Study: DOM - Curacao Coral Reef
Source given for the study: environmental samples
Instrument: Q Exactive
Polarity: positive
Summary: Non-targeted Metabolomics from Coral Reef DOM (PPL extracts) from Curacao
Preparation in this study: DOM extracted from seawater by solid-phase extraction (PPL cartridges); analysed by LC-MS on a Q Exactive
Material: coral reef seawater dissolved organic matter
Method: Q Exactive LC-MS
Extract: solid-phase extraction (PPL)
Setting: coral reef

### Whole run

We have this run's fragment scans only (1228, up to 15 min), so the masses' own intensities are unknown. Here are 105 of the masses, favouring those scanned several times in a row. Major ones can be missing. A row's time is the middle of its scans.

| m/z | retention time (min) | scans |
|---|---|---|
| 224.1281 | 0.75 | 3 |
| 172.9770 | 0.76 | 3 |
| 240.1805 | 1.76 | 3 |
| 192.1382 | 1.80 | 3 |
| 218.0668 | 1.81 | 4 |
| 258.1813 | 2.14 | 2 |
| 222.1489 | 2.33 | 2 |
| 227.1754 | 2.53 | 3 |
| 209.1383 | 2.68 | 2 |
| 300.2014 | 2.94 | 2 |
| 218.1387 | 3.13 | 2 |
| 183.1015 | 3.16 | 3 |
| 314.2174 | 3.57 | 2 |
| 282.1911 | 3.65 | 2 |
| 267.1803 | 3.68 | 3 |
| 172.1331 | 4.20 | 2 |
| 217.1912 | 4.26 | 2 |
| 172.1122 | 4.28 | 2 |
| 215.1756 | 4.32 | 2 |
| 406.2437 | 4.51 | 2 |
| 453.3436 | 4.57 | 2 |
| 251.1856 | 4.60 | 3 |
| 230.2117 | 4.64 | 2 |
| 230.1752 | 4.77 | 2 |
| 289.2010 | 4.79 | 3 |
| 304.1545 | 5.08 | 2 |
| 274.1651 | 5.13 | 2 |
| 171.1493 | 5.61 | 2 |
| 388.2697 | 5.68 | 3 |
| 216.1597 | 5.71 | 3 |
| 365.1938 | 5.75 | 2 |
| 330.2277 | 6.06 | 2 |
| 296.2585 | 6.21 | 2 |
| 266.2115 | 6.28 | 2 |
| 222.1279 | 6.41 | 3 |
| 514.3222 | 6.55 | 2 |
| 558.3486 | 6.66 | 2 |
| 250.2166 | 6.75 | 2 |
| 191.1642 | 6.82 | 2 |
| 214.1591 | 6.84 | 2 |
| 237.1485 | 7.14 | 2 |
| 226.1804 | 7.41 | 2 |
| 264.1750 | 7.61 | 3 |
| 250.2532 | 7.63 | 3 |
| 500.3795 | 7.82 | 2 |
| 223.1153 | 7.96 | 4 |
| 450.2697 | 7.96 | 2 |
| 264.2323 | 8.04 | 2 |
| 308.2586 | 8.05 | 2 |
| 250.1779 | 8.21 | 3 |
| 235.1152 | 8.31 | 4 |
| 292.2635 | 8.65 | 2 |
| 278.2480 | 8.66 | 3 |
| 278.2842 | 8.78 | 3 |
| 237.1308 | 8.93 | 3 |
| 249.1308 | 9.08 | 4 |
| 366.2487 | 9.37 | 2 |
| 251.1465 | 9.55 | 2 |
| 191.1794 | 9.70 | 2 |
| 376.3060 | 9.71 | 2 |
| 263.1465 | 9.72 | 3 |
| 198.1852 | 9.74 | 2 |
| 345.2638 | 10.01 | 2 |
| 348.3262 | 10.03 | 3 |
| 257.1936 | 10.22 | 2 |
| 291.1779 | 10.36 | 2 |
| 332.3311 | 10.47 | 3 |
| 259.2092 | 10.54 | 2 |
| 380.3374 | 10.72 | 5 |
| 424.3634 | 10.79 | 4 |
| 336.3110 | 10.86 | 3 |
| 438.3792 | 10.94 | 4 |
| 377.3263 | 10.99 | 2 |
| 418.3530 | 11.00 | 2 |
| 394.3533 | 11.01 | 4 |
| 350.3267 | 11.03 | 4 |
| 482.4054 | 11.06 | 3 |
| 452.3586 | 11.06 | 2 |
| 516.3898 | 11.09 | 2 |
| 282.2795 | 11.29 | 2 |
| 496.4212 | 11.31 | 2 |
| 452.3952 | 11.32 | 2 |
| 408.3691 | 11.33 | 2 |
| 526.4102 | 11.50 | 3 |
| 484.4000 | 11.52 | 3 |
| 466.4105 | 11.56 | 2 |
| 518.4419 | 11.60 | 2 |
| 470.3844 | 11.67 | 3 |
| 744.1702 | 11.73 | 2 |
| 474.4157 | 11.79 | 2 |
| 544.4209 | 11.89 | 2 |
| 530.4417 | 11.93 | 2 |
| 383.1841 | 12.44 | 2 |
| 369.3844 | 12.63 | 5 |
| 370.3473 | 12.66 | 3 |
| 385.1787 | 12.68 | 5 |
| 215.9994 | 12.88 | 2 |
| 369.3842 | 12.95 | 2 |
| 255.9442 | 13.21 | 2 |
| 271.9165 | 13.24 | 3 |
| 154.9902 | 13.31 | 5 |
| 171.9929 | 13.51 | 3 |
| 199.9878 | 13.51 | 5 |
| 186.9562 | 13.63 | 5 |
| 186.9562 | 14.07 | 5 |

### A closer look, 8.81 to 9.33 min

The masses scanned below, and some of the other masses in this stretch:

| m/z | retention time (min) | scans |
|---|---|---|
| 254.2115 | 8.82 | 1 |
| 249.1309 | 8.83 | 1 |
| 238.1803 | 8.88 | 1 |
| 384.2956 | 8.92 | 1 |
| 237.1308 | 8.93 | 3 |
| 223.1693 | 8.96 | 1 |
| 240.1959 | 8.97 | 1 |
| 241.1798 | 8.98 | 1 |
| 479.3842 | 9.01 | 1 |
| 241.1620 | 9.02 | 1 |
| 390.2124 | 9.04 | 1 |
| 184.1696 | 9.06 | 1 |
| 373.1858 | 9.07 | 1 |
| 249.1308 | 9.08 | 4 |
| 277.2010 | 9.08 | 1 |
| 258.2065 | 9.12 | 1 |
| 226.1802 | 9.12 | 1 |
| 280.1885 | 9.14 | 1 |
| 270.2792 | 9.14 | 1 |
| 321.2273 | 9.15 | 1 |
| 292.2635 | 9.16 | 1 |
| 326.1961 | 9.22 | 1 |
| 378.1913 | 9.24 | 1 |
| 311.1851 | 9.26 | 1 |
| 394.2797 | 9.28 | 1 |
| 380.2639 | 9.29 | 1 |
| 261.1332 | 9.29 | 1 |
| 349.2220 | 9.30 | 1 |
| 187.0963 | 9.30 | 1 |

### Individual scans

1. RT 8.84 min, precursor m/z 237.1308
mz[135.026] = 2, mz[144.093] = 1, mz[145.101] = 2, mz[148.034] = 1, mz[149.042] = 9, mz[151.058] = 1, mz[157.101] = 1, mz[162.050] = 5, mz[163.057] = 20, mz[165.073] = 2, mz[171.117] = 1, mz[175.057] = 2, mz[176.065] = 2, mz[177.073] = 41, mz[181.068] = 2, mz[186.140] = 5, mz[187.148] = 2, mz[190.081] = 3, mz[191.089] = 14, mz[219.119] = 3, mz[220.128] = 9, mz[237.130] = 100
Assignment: Ion formula C14H21OS+; adduct and structure open.
Fragment ions: 237.130 = C14H21OS+ (precursor) | 220.128 = C14H20S+• | 219.119 = C14H19S+ (loss of H2O) | 191.089 = C12H15S+ (loss of C2H6O) | 187.148 = C14H19+ (loss of H2OS) | 186.140 = C14H18+• | 177.073 = C11H13S+ (loss of C3H8O) | 175.057 = C11H11S+ | 165.073 = C10H13S+ (loss of C4H8O) | 163.057 = C10H11S+ (loss of C4H10O) | 162.050 = C10H10S+• | 149.042 = C9H9S+ (loss of C5H12O) | 145.101 = C11H13+ (loss of C3H8OS)

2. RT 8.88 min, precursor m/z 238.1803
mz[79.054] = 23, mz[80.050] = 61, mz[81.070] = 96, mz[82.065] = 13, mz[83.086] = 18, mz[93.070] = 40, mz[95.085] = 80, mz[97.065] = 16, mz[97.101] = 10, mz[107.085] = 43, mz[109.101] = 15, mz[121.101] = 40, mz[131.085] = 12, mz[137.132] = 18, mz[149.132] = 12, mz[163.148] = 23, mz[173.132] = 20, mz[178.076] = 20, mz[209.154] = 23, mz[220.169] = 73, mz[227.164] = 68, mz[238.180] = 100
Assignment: Ion formula C14H24NO2+; adduct and structure open.
Fragment ions: 238.180 = C14H24NO2+ (precursor) | 220.169 = C14H22NO+ (loss of H2O) | 209.154 = C13H21O2+ (loss of CH3N) | 173.132 = C13H17+ | 163.148 = C12H19+ (loss of C2H5NO2) | 149.132 = C11H17+ (loss of C3H7NO2) | 137.132 = C10H17+ | 121.101 = C9H13+ | 109.101 = C8H13+ | 107.085 = C8H11+ | 97.101 = C7H13+ | 97.065 = C6H9O+ | 95.085 = C7H11+ | 93.070 = C7H9+ | 83.086 = C6H11+ | 82.065 = C5H8N+ | 81.070 = C6H9+ | 80.050 = C5H6N+ | 79.054 = C6H7+

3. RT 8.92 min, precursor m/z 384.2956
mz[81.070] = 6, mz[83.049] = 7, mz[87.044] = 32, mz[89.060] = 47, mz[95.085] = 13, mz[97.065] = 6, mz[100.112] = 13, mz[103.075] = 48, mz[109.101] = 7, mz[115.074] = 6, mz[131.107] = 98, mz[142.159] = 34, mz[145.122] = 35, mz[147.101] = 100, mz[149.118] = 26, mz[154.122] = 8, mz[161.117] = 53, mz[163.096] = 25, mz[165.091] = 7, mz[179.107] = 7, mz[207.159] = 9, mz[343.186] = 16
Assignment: Best ion formula, uncertain: C18H42NO7+.
Fragment ions: 207.159 = C10H23O4+ | 179.107 = C11H15O2+ | 165.091 = C10H13O2+ | 163.096 = C7H15O4+ | 161.117 = C8H17O3+ | 154.122 = C9H16NO+ | 149.118 = C7H17O3+ | 147.101 = C7H15O3+ | 145.122 = C8H17O2+ | 142.159 = C9H20N+ | 131.107 = C7H15O2+ | 115.074 = C6H11O2+ | 109.101 = C8H13+ | 103.075 = C5H11O2+ | 100.112 = C6H14N+ | 97.065 = C6H9O+ | 95.085 = C7H11+ | 89.060 = C4H9O2+ | 87.044 = C4H7O2+ | 83.049 = C5H7O+ | 81.070 = C6H9+

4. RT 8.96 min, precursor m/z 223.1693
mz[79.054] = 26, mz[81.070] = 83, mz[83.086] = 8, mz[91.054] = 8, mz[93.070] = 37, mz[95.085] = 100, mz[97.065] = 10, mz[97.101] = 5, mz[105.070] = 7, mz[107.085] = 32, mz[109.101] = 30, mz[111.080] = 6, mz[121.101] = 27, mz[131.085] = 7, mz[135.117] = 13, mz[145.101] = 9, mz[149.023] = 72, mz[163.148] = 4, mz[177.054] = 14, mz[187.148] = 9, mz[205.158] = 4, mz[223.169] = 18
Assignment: Ion formula C14H23O2+; adduct and structure open.
Fragment ions: 223.169 = C14H23O2+ (precursor) | 205.158 = C14H21O+ (loss of H2O) | 187.148 = C14H19+ (loss of 2 H2O) | 163.148 = C12H19+ (loss of C2H4O2) | 145.101 = C11H13+ | 135.117 = C10H15+ (loss of C4H8O2) | 121.101 = C9H13+ | 111.080 = C7H11O+ | 109.101 = C8H13+ | 107.085 = C8H11+ | 105.070 = C8H9+ | 97.101 = C7H13+ | 97.065 = C6H9O+ | 95.085 = C7H11+ | 93.070 = C7H9+ | 91.054 = C7H7+ | 83.086 = C6H11+ | 81.070 = C6H9+ | 79.054 = C6H7+

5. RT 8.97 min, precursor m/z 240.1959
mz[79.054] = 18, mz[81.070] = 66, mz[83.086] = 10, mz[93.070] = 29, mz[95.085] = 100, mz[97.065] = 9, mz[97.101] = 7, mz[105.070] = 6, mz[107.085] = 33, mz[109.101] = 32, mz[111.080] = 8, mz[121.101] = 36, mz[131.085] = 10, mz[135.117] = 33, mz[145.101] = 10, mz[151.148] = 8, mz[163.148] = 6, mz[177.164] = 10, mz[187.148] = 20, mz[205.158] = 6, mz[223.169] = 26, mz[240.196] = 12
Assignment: Ion formula C14H26NO2+; adduct and structure open.
Fragment ions: 240.196 = C14H26NO2+ (precursor) | 223.169 = C14H23O2+ (loss of NH3) | 205.158 = C14H21O+ (loss of H2O + NH3) | 187.148 = C14H19+ (loss of 2 H2O + NH3) | 177.164 = C13H21+ (loss of CH5NO2) | 163.148 = C12H19+ (loss of C2H7NO2) | 151.148 = C11H19+ (loss of C3H7NO2) | 145.101 = C11H13+ | 135.117 = C10H15+ | 131.085 = C10H11+ | 121.101 = C9H13+ | 111.080 = C7H11O+ | 109.101 = C8H13+ | 107.085 = C8H11+ | 105.070 = C8H9+ | 97.101 = C7H13+ | 97.065 = C6H9O+ | 95.085 = C7H11+ | 93.070 = C7H9+ | 83.086 = C6H11+ | 81.070 = C6H9+ | 79.054 = C6H7+

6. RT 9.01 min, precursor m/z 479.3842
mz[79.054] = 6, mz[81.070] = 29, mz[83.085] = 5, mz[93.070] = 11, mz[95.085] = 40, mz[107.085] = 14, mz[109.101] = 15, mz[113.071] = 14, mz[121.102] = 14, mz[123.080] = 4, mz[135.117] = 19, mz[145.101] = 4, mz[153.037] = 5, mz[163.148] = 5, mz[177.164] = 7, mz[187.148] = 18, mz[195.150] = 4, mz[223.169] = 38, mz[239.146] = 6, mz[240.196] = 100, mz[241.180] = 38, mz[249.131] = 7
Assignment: Best ion formula, uncertain: C28H51N2O4+.
Fragment ions: 241.180 = C14H25O3+ | 240.196 = C14H26NO2+ | 223.169 = C14H23O2+ | 195.150 = C11H19N2O+ | 187.148 = C14H19+ | 177.164 = C13H21+ | 163.148 = C12H19+ | 145.101 = C11H13+ | 135.117 = C10H15+ | 121.102 = C9H13+ | 113.071 = C5H9N2O+ | 109.101 = C8H13+ | 107.085 = C8H11+ | 95.085 = C7H11+ | 93.070 = C7H9+ | 83.085 = C6H11+ | 81.070 = C6H9+ | 79.054 = C6H7+

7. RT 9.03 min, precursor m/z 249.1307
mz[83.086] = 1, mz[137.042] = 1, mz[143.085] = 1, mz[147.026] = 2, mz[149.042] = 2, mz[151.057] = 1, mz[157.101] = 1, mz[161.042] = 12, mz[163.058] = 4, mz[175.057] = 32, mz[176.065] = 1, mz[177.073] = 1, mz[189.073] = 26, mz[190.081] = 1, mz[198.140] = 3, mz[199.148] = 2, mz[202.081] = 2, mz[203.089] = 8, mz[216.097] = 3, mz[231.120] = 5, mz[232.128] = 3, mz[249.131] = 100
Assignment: Ion formula C15H21OS+; adduct and structure open.
Fragment ions: 249.131 = C15H21OS+ (precursor) | 231.120 = C15H19S+ (loss of H2O) | 203.089 = C13H15S+ (loss of C2H6O) | 199.148 = C15H19+ (loss of H2OS) | 189.073 = C12H13S+ (loss of C3H8O) | 175.057 = C11H11S+ (loss of C4H10O) | 163.058 = C10H11S+ (loss of C5H10O) | 161.042 = C10H9S+ (loss of C5H12O) | 151.057 = C9H11S+ (loss of C6H10O) | 149.042 = C9H9S+ | 147.026 = C9H7S+ | 137.042 = C8H9S+ | 83.086 = C6H11+

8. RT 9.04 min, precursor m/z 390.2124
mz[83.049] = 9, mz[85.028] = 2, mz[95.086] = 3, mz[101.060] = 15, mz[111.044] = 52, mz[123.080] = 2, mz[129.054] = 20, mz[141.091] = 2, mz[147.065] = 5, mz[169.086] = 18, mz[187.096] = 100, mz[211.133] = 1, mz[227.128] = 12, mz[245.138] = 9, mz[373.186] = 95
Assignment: Ion formula C18H32NO8+; adduct and structure open.
Fragment ions: 373.186 = C18H29O8+ (loss of NH3) | 245.138 = C12H21O5+ | 227.128 = C12H19O4+ | 187.096 = C9H15O4+ | 169.086 = C9H13O3+ | 147.065 = C6H11O4+ | 129.054 = C6H9O3+ | 111.044 = C6H7O2+ | 101.060 = C5H9O2+ | 83.049 = C5H7O+

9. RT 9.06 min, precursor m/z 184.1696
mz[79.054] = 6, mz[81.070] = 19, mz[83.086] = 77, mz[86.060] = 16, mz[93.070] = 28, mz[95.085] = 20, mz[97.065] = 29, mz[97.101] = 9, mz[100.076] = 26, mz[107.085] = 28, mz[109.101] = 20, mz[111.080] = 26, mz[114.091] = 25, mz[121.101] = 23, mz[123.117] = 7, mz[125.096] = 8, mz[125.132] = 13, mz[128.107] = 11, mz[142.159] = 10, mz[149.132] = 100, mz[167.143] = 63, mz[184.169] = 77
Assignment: Ion formula C11H22NO+; adduct and structure open.
Fragment ions: 184.169 = C11H22NO+ (precursor) | 167.143 = C11H19O+ (loss of NH3) | 149.132 = C11H17+ (loss of H2O + NH3) | 142.159 = C9H20N+ (loss of C2H2O) | 128.107 = C7H14NO+ (loss of C4H8) | 125.132 = C9H17+ (loss of C2H5NO) | 125.096 = C8H13O+ (loss of C3H9N) | 123.117 = C9H15+ (loss of C2H7NO) | 121.101 = C9H13+ | 114.091 = C6H12NO+ (loss of C5H10) | 111.080 = C7H11O+ (loss of C4H11N) | 109.101 = C8H13+ (loss of C3H9NO) | 107.085 = C8H11+ | 100.076 = C5H10NO+ (loss of C6H12) | 97.101 = C7H13+ (loss of C4H9NO) | 97.065 = C6H9O+ (loss of C5H13N) | 95.085 = C7H11+ (loss of C4H11NO) | 93.070 = C7H9+ | 86.060 = C4H8NO+ (loss of C7H14) | 83.086 = C6H11+ | 81.070 = C6H9+ | 79.054 = C6H7+

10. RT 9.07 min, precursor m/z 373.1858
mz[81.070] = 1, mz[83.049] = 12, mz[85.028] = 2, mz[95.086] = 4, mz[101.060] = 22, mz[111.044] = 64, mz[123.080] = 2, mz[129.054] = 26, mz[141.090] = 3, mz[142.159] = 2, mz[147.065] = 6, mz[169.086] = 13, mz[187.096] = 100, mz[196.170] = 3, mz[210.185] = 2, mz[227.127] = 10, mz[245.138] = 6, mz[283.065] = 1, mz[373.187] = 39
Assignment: Ion formula C18H29O8+; adduct and structure open.
Fragment ions: 373.187 = C18H29O8+ (precursor) | 245.138 = C12H21O5+ | 227.127 = C12H19O4+ | 187.096 = C9H15O4+ | 169.086 = C9H13O3+ | 147.065 = C6H11O4+ | 129.054 = C6H9O3+ | 111.044 = C6H7O2+ | 101.060 = C5H9O2+ | 83.049 = C5H7O+

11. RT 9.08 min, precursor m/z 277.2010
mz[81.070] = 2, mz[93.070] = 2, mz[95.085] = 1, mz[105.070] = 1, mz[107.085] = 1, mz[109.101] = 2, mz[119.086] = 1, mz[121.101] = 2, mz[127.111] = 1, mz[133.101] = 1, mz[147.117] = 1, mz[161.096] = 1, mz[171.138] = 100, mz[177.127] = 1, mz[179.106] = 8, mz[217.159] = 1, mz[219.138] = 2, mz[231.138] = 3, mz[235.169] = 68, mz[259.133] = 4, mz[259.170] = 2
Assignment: Likely formula C14H28O5 ([M+H]+, ion C14H29O5+).
Fragment ions: 179.106 = C11H15O2+ | 171.138 = C10H19O2+
Ranked candidates for C14H28O5 [M+H]+: 2-[2-(2-hydroxyethoxy)ethoxy]ethyl octanoate, CCCCCCCC(=O)OCCOCCOCCO: 17% | none of these: 83%

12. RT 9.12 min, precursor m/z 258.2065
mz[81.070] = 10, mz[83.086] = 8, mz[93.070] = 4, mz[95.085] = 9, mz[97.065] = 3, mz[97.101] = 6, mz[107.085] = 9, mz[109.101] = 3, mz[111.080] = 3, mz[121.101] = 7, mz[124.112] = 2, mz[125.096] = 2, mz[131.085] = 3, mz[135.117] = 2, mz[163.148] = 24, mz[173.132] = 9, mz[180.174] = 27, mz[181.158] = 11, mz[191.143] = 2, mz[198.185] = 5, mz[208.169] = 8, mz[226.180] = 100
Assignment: Ion formula C14H28NO3+; adduct and structure open. Class: Fatty Acyls.
Fragment ions: 226.180 = C13H24NO2+ (loss of CH4O) | 208.169 = C13H22NO+ | 198.185 = C12H24NO+ (loss of C2H4O2) | 181.158 = C12H21O+ (loss of C2H7NO2) | 180.174 = C12H22N+ (loss of C2H6O3) | 173.132 = C13H17+ | 163.148 = C12H19+ | 121.101 = C9H13+ | 107.085 = C8H11+ | 97.101 = C7H13+ | 95.085 = C7H11+ | 93.070 = C7H9+ | 83.086 = C6H11+ | 81.070 = C6H9+

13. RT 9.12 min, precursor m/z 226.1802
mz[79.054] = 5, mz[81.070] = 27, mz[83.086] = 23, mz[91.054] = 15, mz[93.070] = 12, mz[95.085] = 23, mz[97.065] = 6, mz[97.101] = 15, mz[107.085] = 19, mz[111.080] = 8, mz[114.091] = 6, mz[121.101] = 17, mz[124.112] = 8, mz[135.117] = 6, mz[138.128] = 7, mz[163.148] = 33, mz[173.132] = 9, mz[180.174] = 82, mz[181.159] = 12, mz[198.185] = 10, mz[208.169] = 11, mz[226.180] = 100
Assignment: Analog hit: Brassylic acid | O=C(O)CCCCCCCCCCCC(=O)O | [M+H-H2O]+ | delta -0.9840 | +HN -O. Ion formula C13H24NO2+. Reads as O replaced by NH (such as acid to amide). The link is tentative.
Fragment ions: 226.180 = C13H24NO2+ (precursor) | 208.169 = C13H22NO+ (loss of H2O) | 181.159 = C12H21O+ (loss of CH3NO) | 180.174 = C12H22N+ (loss of CH2O2) | 173.132 = C13H17+ (loss of 2 H2O + NH3) | 163.148 = C12H19+ (loss of CH5NO2) | 138.128 = C9H16N+ (loss of C4H8O2) | 135.117 = C10H15+ (loss of C3H9NO2) | 124.112 = C8H14N+ | 121.101 = C9H13+ | 114.091 = C6H12NO+ | 111.080 = C7H11O+ | 107.085 = C8H11+ | 97.101 = C7H13+ | 97.065 = C6H9O+ | 95.085 = C7H11+ | 93.070 = C7H9+ | 91.054 = C7H7+ | 83.086 = C6H11+ | 81.070 = C6H9+ | 79.054 = C6H7+

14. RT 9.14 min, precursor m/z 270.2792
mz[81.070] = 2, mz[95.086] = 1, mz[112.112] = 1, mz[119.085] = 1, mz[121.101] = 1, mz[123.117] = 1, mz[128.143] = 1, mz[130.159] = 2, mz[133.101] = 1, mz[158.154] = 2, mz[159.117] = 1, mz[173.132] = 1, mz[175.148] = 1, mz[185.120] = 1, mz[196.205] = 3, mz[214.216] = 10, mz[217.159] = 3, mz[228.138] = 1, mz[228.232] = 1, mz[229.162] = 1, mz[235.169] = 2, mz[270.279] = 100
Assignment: Ion formula C17H36NO+; adduct and structure open.
Fragment ions: 270.279 = C17H36NO+ (precursor) | 228.232 = C14H30NO+ (loss of C3H6) | 214.216 = C13H28NO+ (loss of C4H8) | 196.205 = C13H26N+ (loss of C4H10O) | 158.154 = C9H20NO+ | 130.159 = C8H20N+ | 128.143 = C8H18N+ | 123.117 = C9H15+ | 121.101 = C9H13+ | 112.112 = C7H14N+ | 95.086 = C7H11+ | 81.070 = C6H9+

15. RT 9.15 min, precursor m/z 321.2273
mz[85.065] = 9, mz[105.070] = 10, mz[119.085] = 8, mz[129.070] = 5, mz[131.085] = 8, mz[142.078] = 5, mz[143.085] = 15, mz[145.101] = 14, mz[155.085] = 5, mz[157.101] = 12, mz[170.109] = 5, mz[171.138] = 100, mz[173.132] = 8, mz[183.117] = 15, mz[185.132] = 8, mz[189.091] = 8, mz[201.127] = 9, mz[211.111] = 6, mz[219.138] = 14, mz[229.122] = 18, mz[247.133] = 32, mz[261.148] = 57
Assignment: Best ion formula, uncertain: C16H33O6+.
Fragment ions: 219.138 = C14H19O2+ | 173.132 = C13H17+ | 171.138 = C10H19O2+ | 157.101 = C12H13+ | 155.085 = C12H11+ | 145.101 = C11H13+ | 143.085 = C11H11+ | 131.085 = C10H11+ | 129.070 = C10H9+ | 119.085 = C9H11+ | 105.070 = C8H9+ | 85.065 = C5H9O+
Ranked candidates for C16H32O6 [M+H]+: 2-[2-[2-(2-hydroxyethoxy)ethoxy]ethoxy]ethyl octanoate, CCCCCCCC(=O)OCCOCCOCCOCCO: 15% | CCCCC(CC)C(=O)OCCOCCOCCOCCO: 4% | none of these: 81%

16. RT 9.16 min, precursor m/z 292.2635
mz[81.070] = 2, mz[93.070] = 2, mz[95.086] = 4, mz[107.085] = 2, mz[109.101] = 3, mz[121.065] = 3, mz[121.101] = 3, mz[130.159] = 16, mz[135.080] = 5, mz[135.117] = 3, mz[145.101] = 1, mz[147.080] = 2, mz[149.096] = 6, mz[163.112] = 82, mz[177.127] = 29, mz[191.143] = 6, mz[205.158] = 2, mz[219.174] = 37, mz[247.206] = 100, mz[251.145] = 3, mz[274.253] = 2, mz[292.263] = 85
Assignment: Likely formula C19H33NO ([M+H]+, ion C19H34NO+).
Fragment ions: 292.263 = C19H34NO+ (precursor) | 247.206 = C17H27O+ (loss of C2H7N) | 219.174 = C15H23O+ (loss of C4H11N) | 191.143 = C13H19O+ | 177.127 = C12H17O+ | 163.112 = C11H15O+ | 149.096 = C10H13O+ | 135.080 = C9H11O+ | 130.159 = C8H20N+

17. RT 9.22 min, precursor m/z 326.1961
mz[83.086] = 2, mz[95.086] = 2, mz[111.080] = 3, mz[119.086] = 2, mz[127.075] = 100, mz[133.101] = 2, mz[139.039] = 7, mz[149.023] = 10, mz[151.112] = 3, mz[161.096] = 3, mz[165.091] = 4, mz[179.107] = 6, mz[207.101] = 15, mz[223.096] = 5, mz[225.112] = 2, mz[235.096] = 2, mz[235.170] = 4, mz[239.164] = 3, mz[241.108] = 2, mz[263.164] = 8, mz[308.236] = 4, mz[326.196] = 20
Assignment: Ion formula C17H28NO5+; adduct and structure open.
Fragment ions: 326.196 = C17H28NO5+ (precursor) | 263.164 = C16H23O3+ (loss of CH5NO2) | 235.170 = C15H23O2+ (loss of C2H5NO3) | 223.096 = C12H15O4+ | 207.101 = C12H15O3+ | 179.107 = C11H15O2+ | 165.091 = C10H13O2+ | 149.023 = C8H5O3+ | 139.039 = C7H7O3+ | 127.075 = C7H11O2+

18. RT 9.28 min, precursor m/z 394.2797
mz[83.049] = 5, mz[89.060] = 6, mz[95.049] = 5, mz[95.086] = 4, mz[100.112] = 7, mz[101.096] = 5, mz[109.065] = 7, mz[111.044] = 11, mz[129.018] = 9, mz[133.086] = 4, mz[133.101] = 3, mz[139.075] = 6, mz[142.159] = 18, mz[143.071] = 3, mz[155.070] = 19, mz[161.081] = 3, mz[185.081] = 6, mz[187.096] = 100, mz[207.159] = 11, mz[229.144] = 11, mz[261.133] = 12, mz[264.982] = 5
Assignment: Likely formula C19H36O7 ([M+NH4]+, ion C19H40NO7+). A better scan would help confirm this.
Fragment ions: 207.159 = C10H23O4+ | 187.096 = C9H15O4+ | 185.081 = C9H13O4+ | 155.070 = C8H11O3+ | 139.075 = C8H11O2+ | 129.018 = C5H5O4+ | 111.044 = C6H7O2+ | 109.065 = C7H9O+ | 101.096 = C6H13O+ | 95.049 = C6H7O+ | 89.060 = C4H9O2+ | 83.049 = C5H7O+

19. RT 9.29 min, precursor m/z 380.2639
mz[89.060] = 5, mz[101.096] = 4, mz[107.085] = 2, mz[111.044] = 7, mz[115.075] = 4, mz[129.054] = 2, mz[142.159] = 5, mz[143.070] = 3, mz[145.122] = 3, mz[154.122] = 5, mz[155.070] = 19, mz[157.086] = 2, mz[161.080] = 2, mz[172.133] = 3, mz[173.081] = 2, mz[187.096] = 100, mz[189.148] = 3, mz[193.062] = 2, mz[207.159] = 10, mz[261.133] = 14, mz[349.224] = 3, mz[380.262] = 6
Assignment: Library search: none. Tentative formulas, best first: C18H38NO7+, score 0.74. If right, neutral C18H34O7, [M+NH4]+. If C18H38NO7+: peaks explained: 207.159 C10H23O4+, 187.096 C9H15O4+, 155.070 C8H11O3+, 154.122 C9H16NO+, 111.044 C6H7O2+, 89.060 C4H9O2+.

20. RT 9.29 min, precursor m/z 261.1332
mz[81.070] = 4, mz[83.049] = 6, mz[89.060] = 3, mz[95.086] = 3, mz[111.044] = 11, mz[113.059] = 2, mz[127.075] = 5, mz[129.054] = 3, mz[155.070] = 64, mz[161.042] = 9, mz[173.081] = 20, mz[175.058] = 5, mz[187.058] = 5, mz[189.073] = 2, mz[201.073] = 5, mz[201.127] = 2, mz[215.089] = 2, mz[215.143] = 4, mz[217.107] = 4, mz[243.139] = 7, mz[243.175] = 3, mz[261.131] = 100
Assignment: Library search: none. Tentative formulas, best first: C12H21O6+, score 0.85. If right, neutral C12H20O6, [M+H]+. If C12H21O6+: assigned ions: 217.107 C10H17O5+, 173.081 C8H13O4+, 155.070 C8H11O3+, 129.054 C6H9O3+, 127.075 C7H11O2+, 111.044 C6H7O2+, 95.086 C7H11+, 89.060 C4H9O2+, 83.049 C5H7O+, 81.070 C6H9+.

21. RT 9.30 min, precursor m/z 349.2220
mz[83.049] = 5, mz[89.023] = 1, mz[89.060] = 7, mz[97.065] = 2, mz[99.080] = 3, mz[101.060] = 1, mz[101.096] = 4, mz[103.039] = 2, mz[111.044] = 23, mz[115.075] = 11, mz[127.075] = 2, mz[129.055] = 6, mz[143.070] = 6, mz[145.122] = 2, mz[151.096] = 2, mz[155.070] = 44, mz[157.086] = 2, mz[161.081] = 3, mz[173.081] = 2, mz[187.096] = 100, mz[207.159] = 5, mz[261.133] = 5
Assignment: Likely formula C17H32O7 ([M+H]+, ion C17H33O7+).
Fragment ions: 261.133 = C12H21O6+ (loss of C5H12O) | 207.159 = C10H23O4+ | 187.096 = C9H15O4+ | 155.070 = C8H11O3+ | 143.070 = C7H11O3+ | 129.055 = C6H9O3+ | 115.075 = C6H11O2+ | 111.044 = C6H7O2+ | 89.060 = C4H9O2+ | 83.049 = C5H7O+

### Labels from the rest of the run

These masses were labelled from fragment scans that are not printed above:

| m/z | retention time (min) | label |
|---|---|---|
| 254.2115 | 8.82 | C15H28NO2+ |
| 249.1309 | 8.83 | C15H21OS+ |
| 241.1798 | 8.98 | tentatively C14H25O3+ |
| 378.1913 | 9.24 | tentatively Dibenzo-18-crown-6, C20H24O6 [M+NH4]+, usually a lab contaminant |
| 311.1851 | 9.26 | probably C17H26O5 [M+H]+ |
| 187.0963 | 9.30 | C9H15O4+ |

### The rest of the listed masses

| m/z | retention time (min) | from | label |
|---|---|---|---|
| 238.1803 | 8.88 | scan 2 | C14H24NO2+ |
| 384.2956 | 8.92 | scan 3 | tentatively C18H42NO7+ |
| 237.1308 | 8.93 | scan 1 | C14H21OS+ |
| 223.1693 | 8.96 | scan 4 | C14H23O2+ |
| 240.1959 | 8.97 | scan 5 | C14H26NO2+ |
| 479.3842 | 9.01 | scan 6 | tentatively C28H51N2O4+ |
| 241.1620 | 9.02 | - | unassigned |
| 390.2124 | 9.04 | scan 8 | C18H32NO8+ |
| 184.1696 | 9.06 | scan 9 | C11H22NO+ |
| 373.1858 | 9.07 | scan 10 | C18H29O8+ |
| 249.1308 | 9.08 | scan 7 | C15H21OS+ |
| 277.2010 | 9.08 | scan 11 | probably C14H28O5 [M+H]+ |
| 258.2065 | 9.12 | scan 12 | C14H28NO3+ |
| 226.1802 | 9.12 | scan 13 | C13H24NO2+ |
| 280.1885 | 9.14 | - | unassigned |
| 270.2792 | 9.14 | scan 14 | C17H36NO+ |
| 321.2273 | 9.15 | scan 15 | tentatively C16H33O6+ |
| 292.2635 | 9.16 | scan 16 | probably C19H33NO [M+H]+ |
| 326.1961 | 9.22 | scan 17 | C17H28NO5+ |
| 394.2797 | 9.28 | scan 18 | probably C19H36O7 [M+NH4]+ |
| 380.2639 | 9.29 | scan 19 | unassigned |
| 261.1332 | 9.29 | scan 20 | unassigned |
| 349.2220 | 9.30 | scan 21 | probably C17H32O7 [M+H]+ |